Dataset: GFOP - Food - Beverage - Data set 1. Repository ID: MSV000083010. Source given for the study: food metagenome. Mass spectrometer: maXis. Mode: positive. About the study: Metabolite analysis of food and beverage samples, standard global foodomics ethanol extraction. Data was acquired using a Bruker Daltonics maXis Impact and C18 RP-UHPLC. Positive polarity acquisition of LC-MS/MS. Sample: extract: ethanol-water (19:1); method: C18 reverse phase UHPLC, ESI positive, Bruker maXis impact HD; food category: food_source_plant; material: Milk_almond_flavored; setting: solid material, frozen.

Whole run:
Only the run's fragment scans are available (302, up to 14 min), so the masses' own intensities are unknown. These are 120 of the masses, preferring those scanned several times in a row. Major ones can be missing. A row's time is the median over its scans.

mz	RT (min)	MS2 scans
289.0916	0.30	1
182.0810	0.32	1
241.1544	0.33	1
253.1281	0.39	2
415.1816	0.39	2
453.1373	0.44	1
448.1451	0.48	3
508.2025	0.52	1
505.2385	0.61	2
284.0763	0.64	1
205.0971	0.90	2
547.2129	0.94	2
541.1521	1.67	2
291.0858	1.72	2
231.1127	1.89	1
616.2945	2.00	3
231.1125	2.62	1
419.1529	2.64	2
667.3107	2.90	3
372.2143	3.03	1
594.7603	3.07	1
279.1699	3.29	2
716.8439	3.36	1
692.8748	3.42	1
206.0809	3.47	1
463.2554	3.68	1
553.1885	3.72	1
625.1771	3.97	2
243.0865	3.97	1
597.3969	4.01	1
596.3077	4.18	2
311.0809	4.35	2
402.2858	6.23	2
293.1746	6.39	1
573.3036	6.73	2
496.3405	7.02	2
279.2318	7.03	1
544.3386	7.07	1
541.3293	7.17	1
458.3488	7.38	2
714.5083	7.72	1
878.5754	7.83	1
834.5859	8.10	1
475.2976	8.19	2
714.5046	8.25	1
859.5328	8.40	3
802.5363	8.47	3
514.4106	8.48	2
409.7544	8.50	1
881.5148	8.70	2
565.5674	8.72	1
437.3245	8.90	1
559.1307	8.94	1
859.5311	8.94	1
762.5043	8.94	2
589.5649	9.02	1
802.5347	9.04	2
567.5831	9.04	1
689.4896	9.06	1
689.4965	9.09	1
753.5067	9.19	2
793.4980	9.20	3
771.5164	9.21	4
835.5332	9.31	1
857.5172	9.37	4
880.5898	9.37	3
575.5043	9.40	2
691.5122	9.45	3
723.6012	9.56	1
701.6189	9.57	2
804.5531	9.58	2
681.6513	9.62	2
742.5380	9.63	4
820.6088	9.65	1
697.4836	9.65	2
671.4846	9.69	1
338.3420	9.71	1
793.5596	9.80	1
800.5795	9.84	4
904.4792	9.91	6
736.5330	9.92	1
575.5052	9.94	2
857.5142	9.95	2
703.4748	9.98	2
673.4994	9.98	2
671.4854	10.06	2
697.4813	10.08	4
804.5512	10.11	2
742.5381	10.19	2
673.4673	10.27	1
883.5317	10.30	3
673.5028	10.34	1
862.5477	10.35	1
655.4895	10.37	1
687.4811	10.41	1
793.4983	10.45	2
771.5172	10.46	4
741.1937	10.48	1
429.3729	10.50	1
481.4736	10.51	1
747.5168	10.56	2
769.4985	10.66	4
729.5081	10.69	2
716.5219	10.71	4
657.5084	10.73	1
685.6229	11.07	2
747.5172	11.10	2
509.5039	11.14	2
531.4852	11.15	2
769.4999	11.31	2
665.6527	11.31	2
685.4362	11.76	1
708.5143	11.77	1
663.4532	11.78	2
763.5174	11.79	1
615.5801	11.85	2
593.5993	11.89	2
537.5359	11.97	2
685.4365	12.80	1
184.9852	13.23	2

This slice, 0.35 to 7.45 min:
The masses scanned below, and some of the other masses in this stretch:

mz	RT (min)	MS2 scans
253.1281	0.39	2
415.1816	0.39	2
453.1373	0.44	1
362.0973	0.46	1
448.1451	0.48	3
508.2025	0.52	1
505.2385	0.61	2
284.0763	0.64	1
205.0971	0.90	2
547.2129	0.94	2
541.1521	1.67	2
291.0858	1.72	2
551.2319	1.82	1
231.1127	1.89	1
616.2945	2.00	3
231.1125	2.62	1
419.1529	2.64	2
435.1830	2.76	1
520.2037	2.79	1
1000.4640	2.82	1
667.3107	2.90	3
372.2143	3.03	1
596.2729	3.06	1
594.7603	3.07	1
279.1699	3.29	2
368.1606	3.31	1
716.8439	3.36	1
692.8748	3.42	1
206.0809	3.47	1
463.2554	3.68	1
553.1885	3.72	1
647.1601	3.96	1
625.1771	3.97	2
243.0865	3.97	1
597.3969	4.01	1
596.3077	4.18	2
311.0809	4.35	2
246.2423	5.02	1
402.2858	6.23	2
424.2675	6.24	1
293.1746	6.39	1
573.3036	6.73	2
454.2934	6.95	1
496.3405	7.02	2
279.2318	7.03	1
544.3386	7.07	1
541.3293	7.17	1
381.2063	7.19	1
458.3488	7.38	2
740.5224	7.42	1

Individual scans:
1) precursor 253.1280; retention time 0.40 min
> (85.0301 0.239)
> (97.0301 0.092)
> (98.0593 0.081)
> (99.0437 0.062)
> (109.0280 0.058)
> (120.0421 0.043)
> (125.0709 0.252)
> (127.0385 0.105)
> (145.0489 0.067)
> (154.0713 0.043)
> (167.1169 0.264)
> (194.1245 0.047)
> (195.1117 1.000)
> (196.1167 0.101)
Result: Ion formula probably C11H17N4O3+. This scan alone may not settle the call.

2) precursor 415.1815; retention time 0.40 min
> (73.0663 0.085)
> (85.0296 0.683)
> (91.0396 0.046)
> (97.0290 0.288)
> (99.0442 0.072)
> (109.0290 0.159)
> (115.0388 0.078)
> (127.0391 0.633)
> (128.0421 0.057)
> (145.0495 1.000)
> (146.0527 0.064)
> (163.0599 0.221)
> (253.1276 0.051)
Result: C16H31O12+; most likely C16H30O12 as [M+H]+. No structure assigned.
Peak assignments: 253.1276 = C10H21O7+; 163.0599 = C6H11O5+; 145.0495 = C6H9O4+; 127.0391 = C6H7O3+; 115.0388 = C5H7O3+; 109.0290 = C6H5O2+; 99.0442 = C5H7O2+; 97.0290 = C5H5O2+; 91.0396 = C3H7O3+

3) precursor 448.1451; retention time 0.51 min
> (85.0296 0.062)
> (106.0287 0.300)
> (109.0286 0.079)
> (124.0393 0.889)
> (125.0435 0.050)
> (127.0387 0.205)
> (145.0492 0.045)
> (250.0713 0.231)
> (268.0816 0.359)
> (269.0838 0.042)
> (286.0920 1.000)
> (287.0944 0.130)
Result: C18H26NO12+; most likely C18H25NO12 as [M+H]+. No structure assigned.
Peak assignments: 286.0920 = C12H16NO7+; 268.0816 = C12H14NO6+; 250.0713 = C12H12NO5+; 145.0492 = C6H9O4+; 127.0387 = C6H7O3+; 124.0393 = C6H6NO2+; 109.0286 = C6H5O2+; 106.0287 = C6H4NO+
Candidates for C18H25NO12 [M+H]+, with the chance of each: 0.16 O=C(OCC1OC(OC2(CO)OC(CO)C(O)C2O)C(O)C(O)C1O)c1cccnc1 (in silico); 0.05 O=C(OCC1OC(OC2OC(CO)C(O)C(O)C2O)C(O)C(O)C1O)c1cccnc1 (in silico); 0.79 not listed

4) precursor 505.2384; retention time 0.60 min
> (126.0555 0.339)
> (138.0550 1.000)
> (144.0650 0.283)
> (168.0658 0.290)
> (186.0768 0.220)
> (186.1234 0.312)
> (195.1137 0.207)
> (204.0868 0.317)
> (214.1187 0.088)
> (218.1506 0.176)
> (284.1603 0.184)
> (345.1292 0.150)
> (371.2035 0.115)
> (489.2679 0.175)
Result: By mass alone: 168.0658 C8H10NO3+, 144.0650 C6H10NO3+, 138.0550 C7H8NO2+, 126.0555 C6H8NO2+. No confident formula. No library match.

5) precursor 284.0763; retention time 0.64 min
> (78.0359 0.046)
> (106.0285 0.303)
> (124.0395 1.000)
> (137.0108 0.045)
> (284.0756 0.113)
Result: C12H14NO7+; most likely C12H13NO7 as [M+H]+. No structure assigned.
Peak assignments: 284.0756 = precursor; 124.0395 = C6H6NO2+; 106.0285 = C6H4NO+
Candidates for C12H13NO7 [M+H]+, with the chance of each: 0.27 O=C(OCC(O)C1OC(O)C(O)=C1O)c1cccnc1; 0.73 not listed

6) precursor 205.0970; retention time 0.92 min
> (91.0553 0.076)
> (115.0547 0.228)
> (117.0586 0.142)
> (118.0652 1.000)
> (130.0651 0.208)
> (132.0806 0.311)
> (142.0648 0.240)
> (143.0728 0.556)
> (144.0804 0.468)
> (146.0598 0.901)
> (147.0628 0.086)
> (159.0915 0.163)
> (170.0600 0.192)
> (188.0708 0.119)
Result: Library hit: Tryptophan; C11H12N2O2; [M+H]+; NC(Cc1c[nH]c2ccccc12)C(=O)O.
Peak assignments: 188.0708 = C11H10NO2+; 170.0600 = C11H8NO+; 159.0915 = C10H11N2+ tryptophan immonium; 146.0598 = C9H8NO+; 144.0804 = C10H10N+; 143.0728 = C10H9N+•; 142.0648 = C10H8N+; 132.0806 = C9H10N+ (*Cc1c[nH]c2ccccc12); 130.0651 = C9H8N+ indolylmethyl (quinolinium); 118.0652 = C8H8N+ (*c1c[nH]c2ccccc12); 115.0547 = C9H7+; 91.0553 = C7H7+

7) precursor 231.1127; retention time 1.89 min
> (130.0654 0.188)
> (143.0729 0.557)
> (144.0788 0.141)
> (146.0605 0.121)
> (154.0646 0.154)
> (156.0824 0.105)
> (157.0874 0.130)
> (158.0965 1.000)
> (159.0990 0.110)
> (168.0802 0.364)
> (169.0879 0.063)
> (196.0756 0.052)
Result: [M+H]+, C13H14N2O2, CC1NC(C(=O)O)Cc2c1[nH]c1ccccc21, Tetrahydroharman-3-carboxylic acid [level 2].
Peak assignments: 196.0756 = C13H10NO+; 168.0802 = C12H10N+; 158.0965 = C11H12N+; 154.0646 = C11H8N+; 146.0605 = C9H8NO+; 143.0729 = C10H9N+•; 130.0654 = C9H8N+ indolylmethyl (quinolinium)

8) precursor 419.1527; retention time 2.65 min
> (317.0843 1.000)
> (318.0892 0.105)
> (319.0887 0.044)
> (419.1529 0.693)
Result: C16H28NaO11+; most likely C16H28O11 as [M+Na]+. No structure assigned.
Peak assignments: 419.1529 = precursor; 317.0843 = C11H18NaO9+
Candidates for C16H28O11 [M+Na]+, with the chance of each: 0.14 CCC(C)C(=O)OC1OC(COC2OCC(O)C(O)C2O)C(O)C(O)C1O; 0.06 1-(3-Methylbutanoyl)-6-apiosylglucose, CC(C)CC(=O)OC1OC(COC2OCC(O)(CO)C2O)C(O)C(O)C1O; 0.80 not listed

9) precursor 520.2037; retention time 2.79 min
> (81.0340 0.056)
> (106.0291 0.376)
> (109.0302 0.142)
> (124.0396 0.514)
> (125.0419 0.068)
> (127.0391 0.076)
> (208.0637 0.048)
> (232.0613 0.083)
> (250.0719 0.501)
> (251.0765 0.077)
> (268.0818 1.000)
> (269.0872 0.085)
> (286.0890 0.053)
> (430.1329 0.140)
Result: By mass alone: 127.0391 C6H7O3+, 124.0396 C6H6NO2+, 81.0340 C5H5O+. No confident formula. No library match.

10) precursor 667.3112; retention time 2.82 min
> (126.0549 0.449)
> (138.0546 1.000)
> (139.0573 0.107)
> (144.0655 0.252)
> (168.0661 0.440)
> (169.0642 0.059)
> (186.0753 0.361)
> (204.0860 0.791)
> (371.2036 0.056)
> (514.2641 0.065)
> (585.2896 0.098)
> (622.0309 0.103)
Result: By mass alone: 168.0661 C8H10NO3+, 144.0655 C6H10NO3+. No confident formula. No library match.

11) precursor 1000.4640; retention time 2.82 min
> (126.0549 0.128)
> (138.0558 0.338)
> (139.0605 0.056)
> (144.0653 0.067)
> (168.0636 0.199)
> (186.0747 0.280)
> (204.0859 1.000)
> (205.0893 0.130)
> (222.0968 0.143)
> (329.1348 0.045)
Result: By mass alone: 144.0653 C6H10NO3+, 138.0558 C7H8NO2+. No confident formula. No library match.

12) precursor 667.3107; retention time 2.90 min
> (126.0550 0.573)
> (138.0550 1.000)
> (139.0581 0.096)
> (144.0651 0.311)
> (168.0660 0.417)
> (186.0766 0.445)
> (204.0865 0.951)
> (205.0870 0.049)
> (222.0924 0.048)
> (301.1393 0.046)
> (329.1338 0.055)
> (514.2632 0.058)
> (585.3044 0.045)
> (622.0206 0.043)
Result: By mass alone: 168.0660 C8H10NO3+, 144.0651 C6H10NO3+, 138.0550 C7H8NO2+, 126.0550 C6H8NO2+. No confident formula. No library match.

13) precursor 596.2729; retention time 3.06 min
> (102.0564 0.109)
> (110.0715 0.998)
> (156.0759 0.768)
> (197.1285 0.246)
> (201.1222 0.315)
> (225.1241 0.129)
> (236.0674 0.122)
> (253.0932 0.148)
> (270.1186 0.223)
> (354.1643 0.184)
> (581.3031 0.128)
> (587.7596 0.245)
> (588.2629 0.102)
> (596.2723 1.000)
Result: By mass alone: 110.0715 C5H8N3+. Commonly read as 110.0715 (histidine immonium), though other structures fit. No confident formula. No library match.

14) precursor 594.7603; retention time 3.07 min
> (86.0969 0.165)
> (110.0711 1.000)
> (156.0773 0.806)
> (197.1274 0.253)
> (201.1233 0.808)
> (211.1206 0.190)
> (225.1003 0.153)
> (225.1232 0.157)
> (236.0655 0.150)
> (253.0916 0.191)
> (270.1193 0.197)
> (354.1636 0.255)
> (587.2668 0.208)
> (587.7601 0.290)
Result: By mass alone: 110.0711 C5H8N3+, 86.0969 C5H12N+. Commonly read as 110.0711 (histidine immonium), 86.0969 (leucine or isoleucine immonium), though other structures fit. No confident formula. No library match.

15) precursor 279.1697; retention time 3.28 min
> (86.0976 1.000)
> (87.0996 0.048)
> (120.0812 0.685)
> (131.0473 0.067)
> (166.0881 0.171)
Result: Ion formula probably C15H23N2O3+. This scan alone may not settle the call.

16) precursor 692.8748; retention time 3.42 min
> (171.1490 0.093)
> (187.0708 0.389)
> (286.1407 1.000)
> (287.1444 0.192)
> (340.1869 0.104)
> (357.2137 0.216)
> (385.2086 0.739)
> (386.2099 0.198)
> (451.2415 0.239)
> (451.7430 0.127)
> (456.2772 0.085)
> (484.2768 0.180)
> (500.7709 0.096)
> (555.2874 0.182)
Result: No confident formula. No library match.

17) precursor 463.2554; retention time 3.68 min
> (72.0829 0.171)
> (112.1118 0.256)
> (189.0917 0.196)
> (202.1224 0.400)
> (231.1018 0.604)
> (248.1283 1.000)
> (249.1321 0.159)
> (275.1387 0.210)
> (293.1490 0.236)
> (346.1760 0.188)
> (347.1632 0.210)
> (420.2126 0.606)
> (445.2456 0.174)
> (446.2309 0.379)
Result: C23H35N4O6+; most likely C23H34N4O6 as [M+H]+. No structure assigned.
Peak assignments: 446.2309 = C23H32N3O6+; 445.2456 = C23H33N4O5+; 420.2126 = C21H30N3O6+; 347.1632 = C21H21N3O2+•; 346.1760 = C18H24N3O4+; 293.1490 = C15H21N2O4+; 275.1387 = C15H19N2O3+; 248.1283 = C14H18NO3+; 231.1018 = C14H15O3+; 202.1224 = C13H16NO+; 189.0917 = C12H13O2+; 112.1118 = C7H14N+

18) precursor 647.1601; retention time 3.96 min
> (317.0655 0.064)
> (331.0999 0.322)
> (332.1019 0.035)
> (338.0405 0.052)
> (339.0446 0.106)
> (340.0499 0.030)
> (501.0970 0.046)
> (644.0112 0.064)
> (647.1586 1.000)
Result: isorhamnetin-3-O-rutinoside, COc1cc(-c2oc3cc(O)cc(O)c3c(=O)c2OC2OC(COC3OC(C)C(O)C(O)C3O)C(O)C(O)C2O)ccc1O or a close isomer (C28H32O16, [M+Na]+).
Peak assignments: 647.1586 = precursor; 338.0405 = C16H11NaO7+•; 331.0999 = C12H20NaO9+; 317.0655 = C16H13O7+
Candidates for C28H32O16 [M+Na]+, with the chance of each: 0.09 Tamarixetin 3-robinobioside, COc1ccc(-c2oc3cc(O)cc(O)c3c(=O)c2OC2OC(COC3OC(C)C(O)C(O)C3O)C(O)C(O)C2O)cc1O; 0.09 isorhamnetin-3-O-rutinoside, COc1cc(-c2oc3cc(O)cc(O)c3c(=O)c2OC2OC(COC3OC(C)C(O)C(O)C3O)C(O)C(O)C2O)ccc1O; 0.08 Isorhamnetin 3-O-neohesperidoside, COc1cc(-c2oc3cc(O)cc(O)c3c(=O)c2OC2OC(CO)C(O)C(O)C2OC2OC(C)C(O)C(O)C2O)ccc1O; 0.04 COc1cc(-c2oc3cc(O)cc(O)c3c(=O)c2OC2OC(CO)C(OC3OC(C)C(O)C(O)C3O)C(O)C2O)ccc1O; 0.03 7-O-Methylrutin, COc1cc(O)c2c(=O)c(OC3OC(COC4OC(C)C(O)C(O)C4O)C(O)C(O)C3O)c(-c3ccc(O)c(O)c3)oc2c1; 0.67 not listed

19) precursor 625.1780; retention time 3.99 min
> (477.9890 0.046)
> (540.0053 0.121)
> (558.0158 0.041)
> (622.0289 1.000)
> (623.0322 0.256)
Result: Appears at about the same time as scan 18, and together they fit one molecule, C28H32O16, as [M+Na]+ there and [M+H]+ here. That would make the ion C28H33O16+.

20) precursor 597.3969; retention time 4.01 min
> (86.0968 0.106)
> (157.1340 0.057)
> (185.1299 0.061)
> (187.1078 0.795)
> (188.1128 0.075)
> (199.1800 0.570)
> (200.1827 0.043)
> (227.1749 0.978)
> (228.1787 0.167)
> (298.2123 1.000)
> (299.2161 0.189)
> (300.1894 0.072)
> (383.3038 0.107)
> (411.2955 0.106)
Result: C29H53N6O7+; most likely C29H52N6O7 as [M+H]+. No structure assigned.
Peak assignments: 411.2955 = C21H39N4O4+; 300.1894 = C9H26N5O6+; 298.2123 = C15H28N3O3+; 227.1749 = C12H23N2O2+; 199.1800 = C11H23N2O+; 187.1078 = C8H15N2O3+; 157.1340 = C8H17N2O+; 86.0968 = C5H12N+

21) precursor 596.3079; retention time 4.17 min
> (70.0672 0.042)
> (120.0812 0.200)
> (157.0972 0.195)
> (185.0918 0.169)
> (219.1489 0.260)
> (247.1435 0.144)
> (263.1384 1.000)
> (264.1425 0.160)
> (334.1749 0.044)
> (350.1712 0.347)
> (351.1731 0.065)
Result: C31H42N5O7+; most likely C31H41N5O7 as [M+H]+. No structure assigned.
Peak assignments: 350.1712 = C17H24N3O5+; 263.1384 = C14H19N2O3+; 247.1435 = C14H19N2O2+; 219.1489 = C13H19N2O+; 185.0918 = C8H13N2O3+; 157.0972 = C7H13N2O2+; 120.0812 = C8H10N+
Candidates for C31H41N5O7 [M+H]+, with the chance of each: 0.21 CC(C)C(NC(=O)C(N)Cc1ccccc1)C(=O)NC(CO)C(=O)N1CCCC1C(=O)NC(Cc1ccccc1)C(=O)O (in silico); 0.79 not listed

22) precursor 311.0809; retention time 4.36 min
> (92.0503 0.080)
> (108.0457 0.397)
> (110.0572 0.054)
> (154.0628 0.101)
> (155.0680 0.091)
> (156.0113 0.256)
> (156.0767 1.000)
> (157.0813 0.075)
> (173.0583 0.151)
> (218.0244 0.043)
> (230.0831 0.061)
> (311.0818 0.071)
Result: Likely Sulfadimethoxine, COc1cc(NS(=O)(=O)c2ccc(N)cc2)nc(OC)n1 (C12H14N4O4S, [M+H]+).
Peak assignments: 311.0818 = precursor; 173.0583 = C9H7N3O+•; 156.0767 = C6H10N3O2+ (*Nc1cc(OC)nc(OC)n1); 156.0113 = C6H6NO2S+ (*S(=O)(=O)c1ccc(N)cc1); 154.0628 = C8H10O3+•; 92.0503 = C6H6N+ (*c1ccc(N)cc1)
Candidates for C12H14N4O4S [M+H]+, with the chance of each: 0.78 Sulfadimethoxine, COc1cc(NS(=O)(=O)c2ccc(N)cc2)nc(OC)n1; 0.09 sulphamoprine, COc1cc(OC)nc(NS(=O)(=O)c2ccc(N)cc2)n1; 0.05 Sulfadoxine, COc1ncnc(NS(=O)(=O)c2ccc(N)cc2)c1OC; 0.08 not listed

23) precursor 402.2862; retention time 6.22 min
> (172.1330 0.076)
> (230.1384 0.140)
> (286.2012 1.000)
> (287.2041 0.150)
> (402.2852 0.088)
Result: [M+H]+ of C21H39NO6; best candidate, uncertain: butyl 3-[bis(3-butoxy-3-oxopropyl)amino]propanoate, CCCCOC(=O)CCN(CCC(=O)OCCCC)CCC(=O)OCCCC.
Peak assignments: 402.2852 = precursor; 286.2012 = C15H28NO4+; 230.1384 = C11H20NO4+; 172.1330 = C9H18NO2+
Candidates for C21H39NO6 [M+H]+, with the chance of each: 0.54 butyl 3-[bis(3-butoxy-3-oxopropyl)amino]propanoate, CCCCOC(=O)CCN(CCC(=O)OCCCC)CCC(=O)OCCCC; 0.09 CC(C)COC(=O)CCN(CCC(=O)OCC(C)C)CCC(=O)OCC(C)C; 0.37 not listed

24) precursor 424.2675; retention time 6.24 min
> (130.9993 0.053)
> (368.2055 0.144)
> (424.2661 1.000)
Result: Elutes with scan 23, and the two masses fit one molecule, C21H39NO6, as [M+H]+ there and [M+Na]+ here. The ion is then C21H39NNaO6+.
Peak assignments: 424.2661 = precursor; 368.2055 = C17H31NNaO6+

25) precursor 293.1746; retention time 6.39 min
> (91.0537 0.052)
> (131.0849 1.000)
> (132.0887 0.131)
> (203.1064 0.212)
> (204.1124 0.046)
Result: Composition C17H25O4+; not identified further.
Peak assignments: 203.1064 = C13H15O2+; 131.0849 = C10H11+; 91.0537 = C7H7+

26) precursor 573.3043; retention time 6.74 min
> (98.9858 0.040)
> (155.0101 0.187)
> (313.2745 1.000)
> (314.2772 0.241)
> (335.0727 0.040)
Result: Probably LPI 16:0, C25H49O12P, as [M+H]+.
Peak assignments: 335.0727 = C9H20O11P+; 313.2745 = C19H37O3+; 155.0101 = C3H8O5P+

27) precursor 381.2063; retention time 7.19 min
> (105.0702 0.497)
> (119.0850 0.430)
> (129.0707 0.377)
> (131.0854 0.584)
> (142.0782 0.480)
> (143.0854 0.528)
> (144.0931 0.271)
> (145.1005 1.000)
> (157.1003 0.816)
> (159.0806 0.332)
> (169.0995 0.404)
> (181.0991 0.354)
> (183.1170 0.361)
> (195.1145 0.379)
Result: Ion formula probably C24H29O4+.
Peak assignments: 183.1170 = C14H15+; 159.0806 = C11H11O+; 145.1005 = C11H13+; 144.0931 = C11H12+•; 143.0854 = C11H11+; 142.0782 = C11H10+•; 131.0854 = C10H11+; 129.0707 = C10H9+; 119.0850 = C9H11+; 105.0702 = C8H9+
Candidates for C24H28O4 [M+H]+, with the chance of each: 0.19 norbixin, CC(C=CC=C(C)C=CC(=O)O)=CC=CC=C(C)C=CC=C(C)C=CC(=O)O; 0.81 not listed

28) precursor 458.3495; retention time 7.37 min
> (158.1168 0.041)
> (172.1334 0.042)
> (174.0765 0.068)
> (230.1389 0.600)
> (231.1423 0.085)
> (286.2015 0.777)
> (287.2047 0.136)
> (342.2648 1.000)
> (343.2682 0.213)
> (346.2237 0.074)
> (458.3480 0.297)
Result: Candidate ion formulas, none certain: C25H48NO6+, score 0.12. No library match.

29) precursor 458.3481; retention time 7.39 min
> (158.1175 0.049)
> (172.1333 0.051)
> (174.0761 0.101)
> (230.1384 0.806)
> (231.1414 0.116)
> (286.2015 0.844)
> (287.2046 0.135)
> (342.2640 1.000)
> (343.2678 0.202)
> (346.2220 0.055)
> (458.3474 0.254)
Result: Ion formula probably C25H48NO6+. This scan alone may not settle the call.
Peak assignments: 458.3474 = precursor; 346.2220 = C17H32NO6+; 342.2640 = C19H36NO4+; 286.2015 = C15H28NO4+; 230.1384 = C11H20NO4+; 174.0761 = C7H12NO4+; 172.1333 = C9H18NO2+; 158.1175 = C8H16NO2+

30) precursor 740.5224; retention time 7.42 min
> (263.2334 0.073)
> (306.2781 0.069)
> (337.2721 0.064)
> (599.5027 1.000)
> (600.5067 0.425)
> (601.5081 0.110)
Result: Level 3: PE 36:4 | C41H74NO8P | [M+H]+.
Peak assignments: 599.5027 = C39H67O4+; 306.2781 = C20H36NO+

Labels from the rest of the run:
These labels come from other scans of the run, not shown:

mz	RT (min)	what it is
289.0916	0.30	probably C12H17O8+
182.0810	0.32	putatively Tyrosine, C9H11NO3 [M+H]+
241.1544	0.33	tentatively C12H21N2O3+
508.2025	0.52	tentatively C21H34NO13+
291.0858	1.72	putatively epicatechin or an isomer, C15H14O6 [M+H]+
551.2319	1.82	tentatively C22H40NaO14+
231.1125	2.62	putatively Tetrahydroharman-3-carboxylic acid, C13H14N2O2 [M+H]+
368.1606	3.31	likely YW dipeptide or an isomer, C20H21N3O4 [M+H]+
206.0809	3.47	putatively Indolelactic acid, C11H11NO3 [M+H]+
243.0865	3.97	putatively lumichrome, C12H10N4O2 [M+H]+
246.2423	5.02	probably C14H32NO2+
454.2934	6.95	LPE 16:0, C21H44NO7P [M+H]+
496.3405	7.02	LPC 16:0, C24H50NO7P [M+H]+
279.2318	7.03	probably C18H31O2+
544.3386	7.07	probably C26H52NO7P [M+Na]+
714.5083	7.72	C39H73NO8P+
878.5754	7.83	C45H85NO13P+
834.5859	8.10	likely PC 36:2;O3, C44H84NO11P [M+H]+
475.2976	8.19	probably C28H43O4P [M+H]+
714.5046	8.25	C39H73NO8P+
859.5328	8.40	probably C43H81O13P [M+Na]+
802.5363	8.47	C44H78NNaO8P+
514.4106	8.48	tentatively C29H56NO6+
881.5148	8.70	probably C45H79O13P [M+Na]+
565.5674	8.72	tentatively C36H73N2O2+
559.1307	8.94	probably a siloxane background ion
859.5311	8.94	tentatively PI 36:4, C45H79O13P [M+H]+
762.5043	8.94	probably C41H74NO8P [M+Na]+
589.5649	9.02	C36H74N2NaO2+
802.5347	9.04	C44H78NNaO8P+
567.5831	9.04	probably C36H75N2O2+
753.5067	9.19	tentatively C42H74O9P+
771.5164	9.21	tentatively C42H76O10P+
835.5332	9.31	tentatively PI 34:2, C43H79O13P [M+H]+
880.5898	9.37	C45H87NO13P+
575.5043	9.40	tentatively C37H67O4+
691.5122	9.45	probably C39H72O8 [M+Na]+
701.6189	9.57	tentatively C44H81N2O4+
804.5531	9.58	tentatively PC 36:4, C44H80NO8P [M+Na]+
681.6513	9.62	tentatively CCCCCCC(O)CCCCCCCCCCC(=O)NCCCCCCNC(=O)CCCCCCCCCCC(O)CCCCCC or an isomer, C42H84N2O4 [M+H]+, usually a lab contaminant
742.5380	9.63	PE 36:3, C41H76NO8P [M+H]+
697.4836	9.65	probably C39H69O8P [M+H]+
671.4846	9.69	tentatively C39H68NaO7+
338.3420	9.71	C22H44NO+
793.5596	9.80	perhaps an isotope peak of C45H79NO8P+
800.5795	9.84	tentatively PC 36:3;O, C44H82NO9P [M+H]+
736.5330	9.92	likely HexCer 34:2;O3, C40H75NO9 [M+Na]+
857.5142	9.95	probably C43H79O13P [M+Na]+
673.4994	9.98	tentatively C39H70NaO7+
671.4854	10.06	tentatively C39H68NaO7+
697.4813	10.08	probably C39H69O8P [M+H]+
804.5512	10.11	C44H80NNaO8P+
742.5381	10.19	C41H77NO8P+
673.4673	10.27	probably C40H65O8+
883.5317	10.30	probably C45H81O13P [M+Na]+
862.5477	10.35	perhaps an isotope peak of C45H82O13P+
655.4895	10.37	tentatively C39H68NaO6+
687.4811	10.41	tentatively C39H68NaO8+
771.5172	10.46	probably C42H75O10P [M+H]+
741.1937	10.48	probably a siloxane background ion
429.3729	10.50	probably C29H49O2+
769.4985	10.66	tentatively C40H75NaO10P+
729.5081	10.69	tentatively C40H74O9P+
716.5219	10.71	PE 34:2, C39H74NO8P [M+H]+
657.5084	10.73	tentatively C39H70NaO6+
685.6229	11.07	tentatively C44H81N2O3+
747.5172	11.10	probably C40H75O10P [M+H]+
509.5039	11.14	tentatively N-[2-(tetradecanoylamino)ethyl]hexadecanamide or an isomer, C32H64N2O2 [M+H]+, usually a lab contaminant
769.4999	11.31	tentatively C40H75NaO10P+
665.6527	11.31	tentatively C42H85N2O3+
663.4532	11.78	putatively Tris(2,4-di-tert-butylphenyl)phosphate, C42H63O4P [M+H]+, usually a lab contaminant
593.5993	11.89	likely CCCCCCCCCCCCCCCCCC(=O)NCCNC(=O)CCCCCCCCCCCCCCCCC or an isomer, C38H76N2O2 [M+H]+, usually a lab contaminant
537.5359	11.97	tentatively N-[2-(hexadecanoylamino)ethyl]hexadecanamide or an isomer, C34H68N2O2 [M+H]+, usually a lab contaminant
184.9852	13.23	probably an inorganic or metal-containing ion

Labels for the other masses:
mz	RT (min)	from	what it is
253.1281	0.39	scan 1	tentatively C11H17N4O3+
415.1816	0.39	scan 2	probably C16H30O12 [M+H]+
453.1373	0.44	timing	probably [M+K]+ of the molecule that gives 415.1816 (C16H30O12)
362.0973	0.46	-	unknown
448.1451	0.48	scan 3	probably C18H25NO12 [M+H]+
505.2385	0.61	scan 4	unknown
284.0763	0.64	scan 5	probably C12H13NO7 [M+H]+
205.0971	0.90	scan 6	putatively Tryptophan, C11H12N2O2 [M+H]+
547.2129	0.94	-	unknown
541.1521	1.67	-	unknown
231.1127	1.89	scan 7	putatively Tetrahydroharman-3-carboxylic acid, C13H14N2O2 [M+H]+
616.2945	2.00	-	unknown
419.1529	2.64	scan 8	probably C16H28O11 [M+Na]+
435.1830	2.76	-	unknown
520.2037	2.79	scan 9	unknown
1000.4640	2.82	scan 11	unknown
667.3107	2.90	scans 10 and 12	unknown
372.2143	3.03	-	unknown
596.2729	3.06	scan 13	unknown
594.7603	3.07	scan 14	unknown
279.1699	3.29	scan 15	tentatively C15H23N2O3+
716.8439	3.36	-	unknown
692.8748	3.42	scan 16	unknown
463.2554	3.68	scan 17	probably C23H34N4O6 [M+H]+
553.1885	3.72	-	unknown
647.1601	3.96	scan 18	isorhamnetin-3-O-rutinoside or an isomer, C28H32O16 [M+Na]+
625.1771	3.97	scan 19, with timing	probably [M+H]+ of the molecule that gives 647.1601 (isorhamnetin-3-O-rutinoside or an isomer)
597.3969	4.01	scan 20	probably C29H52N6O7 [M+H]+
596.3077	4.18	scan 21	probably C31H41N5O7 [M+H]+
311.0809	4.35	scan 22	likely Sulfadimethoxine, C12H14N4O4S [M+H]+, often an added standard
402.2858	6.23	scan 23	tentatively butyl 3-[bis(3-butoxy-3-oxopropyl)amino]propanoate, C21H39NO6 [M+H]+, usually a lab contaminant
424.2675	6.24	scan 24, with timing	probably [M+Na]+ of the molecule that gives 402.2858 (C21H39NO6), usually a lab contaminant
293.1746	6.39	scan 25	C17H25O4+
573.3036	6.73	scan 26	likely LPI 16:0, C25H49O12P [M+H]+
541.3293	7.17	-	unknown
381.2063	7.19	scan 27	tentatively C24H29O4+
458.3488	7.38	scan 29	tentatively C25H48NO6+
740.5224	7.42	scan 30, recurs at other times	PE 36:4, C41H74NO8P [M+H]+ (perhaps background, or a peak's tail)
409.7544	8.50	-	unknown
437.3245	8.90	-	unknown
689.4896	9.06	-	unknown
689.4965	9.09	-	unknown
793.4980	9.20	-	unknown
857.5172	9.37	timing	probably [M+Na]+ of the molecule that gives 835.5332 (tentatively PI 34:2)
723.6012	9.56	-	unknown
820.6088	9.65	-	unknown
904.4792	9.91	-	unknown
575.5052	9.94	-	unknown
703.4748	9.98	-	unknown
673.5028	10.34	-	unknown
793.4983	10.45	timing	probably [M+Na]+ of the molecule that gives 771.5172 (C42H75O10P)
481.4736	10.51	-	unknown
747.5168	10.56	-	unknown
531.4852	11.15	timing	probably [M+Na]+ of the molecule that gives 509.5039 (C32H64N2O2), usually a lab contaminant
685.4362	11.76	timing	probably [M+Na]+ of the molecule that gives 663.4532 (putatively Tris(2,4-di-tert-butylphenyl)phosphate), usually a lab contaminant
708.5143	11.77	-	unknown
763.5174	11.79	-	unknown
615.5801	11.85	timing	probably [M+Na]+ of the molecule that gives 593.5993 (C38H76N2O2), usually a lab contaminant
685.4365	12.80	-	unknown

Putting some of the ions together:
- At 0.39 min, 2 masses probably come from one molecule, C16H30O12: 415.1816 [M+H]+ and 453.1373 [M+K]+.
- At 3.96 min, 2 masses probably come from one molecule, isorhamnetin-3-O-rutinoside or an isomer (C28H32O16): 647.1601 [M+Na]+ and 625.1771 [M+H]+.
- At 6.23 min, 2 masses probably come from one molecule, tentatively butyl 3-[bis(3-butoxy-3-oxopropyl)amino]propanoate (C21H39NO6), usually a lab contaminant: 402.2858 [M+H]+ and 424.2675 [M+Na]+.
- At 9.31 min, 2 masses probably come from one molecule, tentatively PI 34:2 (C43H79O13P): 835.5332 [M+H]+ and 857.5172 [M+Na]+.
- At 10.46 min, 2 masses probably come from one molecule, C42H75O10P: 771.5172 [M+H]+ and 793.4983 [M+Na]+.
- At 11.14 min, 2 masses probably come from one molecule, tentatively N-[2-(tetradecanoylamino)ethyl]hexadecanamide or an isomer (C32H64N2O2), usually a lab contaminant: 509.5039 [M+H]+ and 531.4852 [M+Na]+.
- At 11.78 min, 2 masses probably come from one molecule, putatively Tris(2,4-di-tert-butylphenyl)phosphate (C42H63O4P), usually a lab contaminant: 663.4532 [M+H]+ and 685.4362 [M+Na]+.
- At 11.89 min, 2 masses probably come from one molecule, likely CCCCCCCCCCCCCCCCCC(=O)NCCNC(=O)CCCCCCCCCCCCCCCCC or an isomer (C38H76N2O2), usually a lab contaminant: 593.5993 [M+H]+ and 615.5801 [M+Na]+.